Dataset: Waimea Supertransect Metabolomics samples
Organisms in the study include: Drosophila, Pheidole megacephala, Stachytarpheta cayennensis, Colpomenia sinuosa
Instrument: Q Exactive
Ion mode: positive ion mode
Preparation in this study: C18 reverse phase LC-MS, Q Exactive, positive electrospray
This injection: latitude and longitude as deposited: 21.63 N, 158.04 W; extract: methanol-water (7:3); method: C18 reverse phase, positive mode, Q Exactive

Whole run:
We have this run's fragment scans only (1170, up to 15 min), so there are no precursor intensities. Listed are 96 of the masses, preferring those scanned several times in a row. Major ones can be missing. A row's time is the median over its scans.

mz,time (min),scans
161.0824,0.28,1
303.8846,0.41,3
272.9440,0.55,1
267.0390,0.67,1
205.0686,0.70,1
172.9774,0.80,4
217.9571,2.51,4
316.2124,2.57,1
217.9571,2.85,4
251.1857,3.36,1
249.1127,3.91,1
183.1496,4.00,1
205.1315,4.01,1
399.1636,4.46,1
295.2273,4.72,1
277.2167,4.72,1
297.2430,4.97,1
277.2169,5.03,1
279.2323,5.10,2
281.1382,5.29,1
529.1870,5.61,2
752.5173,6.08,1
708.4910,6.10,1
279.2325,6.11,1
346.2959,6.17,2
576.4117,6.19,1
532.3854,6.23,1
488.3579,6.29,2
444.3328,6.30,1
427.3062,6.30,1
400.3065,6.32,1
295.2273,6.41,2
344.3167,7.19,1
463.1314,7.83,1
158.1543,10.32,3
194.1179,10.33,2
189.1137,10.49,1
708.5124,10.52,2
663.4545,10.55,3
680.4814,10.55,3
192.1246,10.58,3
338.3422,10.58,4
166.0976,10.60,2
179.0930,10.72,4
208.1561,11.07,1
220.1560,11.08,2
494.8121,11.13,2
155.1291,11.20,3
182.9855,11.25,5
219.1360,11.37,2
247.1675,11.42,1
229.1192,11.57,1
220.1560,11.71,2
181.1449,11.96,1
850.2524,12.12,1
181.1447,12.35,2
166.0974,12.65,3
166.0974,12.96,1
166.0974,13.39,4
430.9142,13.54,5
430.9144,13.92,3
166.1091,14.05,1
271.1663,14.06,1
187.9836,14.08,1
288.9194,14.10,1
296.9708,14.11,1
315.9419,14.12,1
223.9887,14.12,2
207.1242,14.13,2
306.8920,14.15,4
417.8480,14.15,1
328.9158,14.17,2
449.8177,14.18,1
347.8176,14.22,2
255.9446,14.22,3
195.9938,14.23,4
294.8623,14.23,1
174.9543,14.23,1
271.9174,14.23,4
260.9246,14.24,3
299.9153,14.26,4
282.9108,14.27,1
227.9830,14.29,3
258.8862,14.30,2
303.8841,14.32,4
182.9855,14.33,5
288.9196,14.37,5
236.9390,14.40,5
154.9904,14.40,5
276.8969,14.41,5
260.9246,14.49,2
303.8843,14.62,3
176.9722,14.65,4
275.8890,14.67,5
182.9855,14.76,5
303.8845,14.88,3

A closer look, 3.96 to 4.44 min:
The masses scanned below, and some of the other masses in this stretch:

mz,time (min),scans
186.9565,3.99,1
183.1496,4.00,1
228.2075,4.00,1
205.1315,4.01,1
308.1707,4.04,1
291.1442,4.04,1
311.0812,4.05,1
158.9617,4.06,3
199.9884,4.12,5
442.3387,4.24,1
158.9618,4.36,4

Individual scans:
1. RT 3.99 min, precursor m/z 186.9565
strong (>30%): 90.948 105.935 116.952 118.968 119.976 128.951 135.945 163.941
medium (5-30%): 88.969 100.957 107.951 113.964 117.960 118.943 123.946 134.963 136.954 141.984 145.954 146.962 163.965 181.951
Likely inorganic or metal-containing ion.

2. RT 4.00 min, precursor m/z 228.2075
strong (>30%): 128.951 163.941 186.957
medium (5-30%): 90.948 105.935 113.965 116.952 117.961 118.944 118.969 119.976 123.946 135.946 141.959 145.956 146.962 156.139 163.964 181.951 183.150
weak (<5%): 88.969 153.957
Likely inorganic or metal-containing ion.

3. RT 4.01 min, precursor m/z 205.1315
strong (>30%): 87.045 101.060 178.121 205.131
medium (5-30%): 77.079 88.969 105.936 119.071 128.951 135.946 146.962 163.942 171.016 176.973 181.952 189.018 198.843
Composition C10H18N2NaO+; not identified further. This scan alone may not settle the call.

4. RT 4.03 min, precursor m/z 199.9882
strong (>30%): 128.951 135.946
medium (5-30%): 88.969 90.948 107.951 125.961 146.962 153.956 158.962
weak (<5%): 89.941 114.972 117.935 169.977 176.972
Likely inorganic or metal-containing ion.

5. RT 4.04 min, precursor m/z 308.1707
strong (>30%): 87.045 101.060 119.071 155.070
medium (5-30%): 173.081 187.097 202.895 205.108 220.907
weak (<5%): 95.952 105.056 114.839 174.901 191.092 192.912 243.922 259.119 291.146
[M+NH4]+ of C13H22O7; best candidate, uncertain: COC(=O)CC(C)OC(=O)CC(C)OC(=O)CC(C)O. Likely class: Carboxylic acids and derivatives.
Fragment ions:
- 87.045: C4H7O2+
- 101.060: C5H9O2+
- 119.071: C5H11O3+ (C8H15NO4 lost)
- 155.070: C8H11O3+
- 173.081: C8H13O4+ (C5H13NO3 lost)
- 187.097: C9H15O4+ (C4H11NO3 lost)
- 205.108: C9H17O5+ (C4H9NO2 lost)
Possible structures for C13H22O7 [M+NH4]+ (probability):
- 0.51 COC(=O)CC(C)OC(=O)CC(C)OC(=O)CC(C)O
- 0.49 something else

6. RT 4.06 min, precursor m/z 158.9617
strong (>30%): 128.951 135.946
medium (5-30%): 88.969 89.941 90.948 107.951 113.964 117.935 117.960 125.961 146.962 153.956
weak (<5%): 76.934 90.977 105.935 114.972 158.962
Likely salt cluster ion.

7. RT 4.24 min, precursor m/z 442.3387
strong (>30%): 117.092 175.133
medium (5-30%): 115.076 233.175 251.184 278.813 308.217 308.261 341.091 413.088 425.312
[M+NH4]+ of C21H44O8; best candidate, uncertain: PPG (7), CC(O)COC(C)COC(C)COC(C)COC(C)COC(C)COC(C)CO. Likely class: Organooxygen compounds.
Fragment ions:
- 115.076: C6H11O2+
- 117.092: C6H13O2+
- 175.133: C9H19O3+
- 233.175: C12H25O4+
- 425.312: C21H45O8+ (NH3 lost)
Possible structures for C21H44O8 [M+NH4]+ (probability):
- 0.67 PPG (7), CC(O)COC(C)COC(C)COC(C)COC(C)COC(C)COC(C)CO
- 0.04 CC(O)COCC(C)OCC(C)OCC(C)OCC(C)OCC(C)OCC(C)O
- 0.29 something else

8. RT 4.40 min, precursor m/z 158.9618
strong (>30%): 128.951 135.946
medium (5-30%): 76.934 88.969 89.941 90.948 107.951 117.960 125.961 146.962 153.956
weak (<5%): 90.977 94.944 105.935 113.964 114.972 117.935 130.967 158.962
Likely salt cluster ion.

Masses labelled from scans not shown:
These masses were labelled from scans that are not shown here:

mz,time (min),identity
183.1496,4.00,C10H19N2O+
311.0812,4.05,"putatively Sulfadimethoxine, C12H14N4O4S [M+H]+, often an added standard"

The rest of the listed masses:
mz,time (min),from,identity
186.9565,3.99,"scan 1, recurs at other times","probably an inorganic or metal-containing ion (perhaps background, or a peak's tail)"
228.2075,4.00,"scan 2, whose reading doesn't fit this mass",unassigned
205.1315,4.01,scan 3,probably C10H18N2NaO+
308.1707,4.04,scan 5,"tentatively COC(=O)CC(C)OC(=O)CC(C)OC(=O)CC(C)O, C13H22O7 [M+NH4]+"
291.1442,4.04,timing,probably [M+H]+ of the molecule that gives 308.1707 (tentatively COC(=O)CC(C)OC(=O)CC(C)OC(=O)CC(C)O)
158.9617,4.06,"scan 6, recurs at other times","probably a salt cluster ion (perhaps background, or a peak's tail)"
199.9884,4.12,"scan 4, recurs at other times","probably an inorganic or metal-containing ion (perhaps background, or a peak's tail)"
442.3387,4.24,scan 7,"tentatively PPG (7), C21H44O8 [M+NH4]+, usually a lab contaminant"
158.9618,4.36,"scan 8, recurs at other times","probably a salt cluster ion (perhaps background, or a peak's tail)"

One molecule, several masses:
- At 4.04 min, 2 masses probably come from one molecule, tentatively COC(=O)CC(C)OC(=O)CC(C)OC(=O)CC(C)O (C13H22O7): 308.1707 [M+NH4]+ and 291.1442 [M+H]+.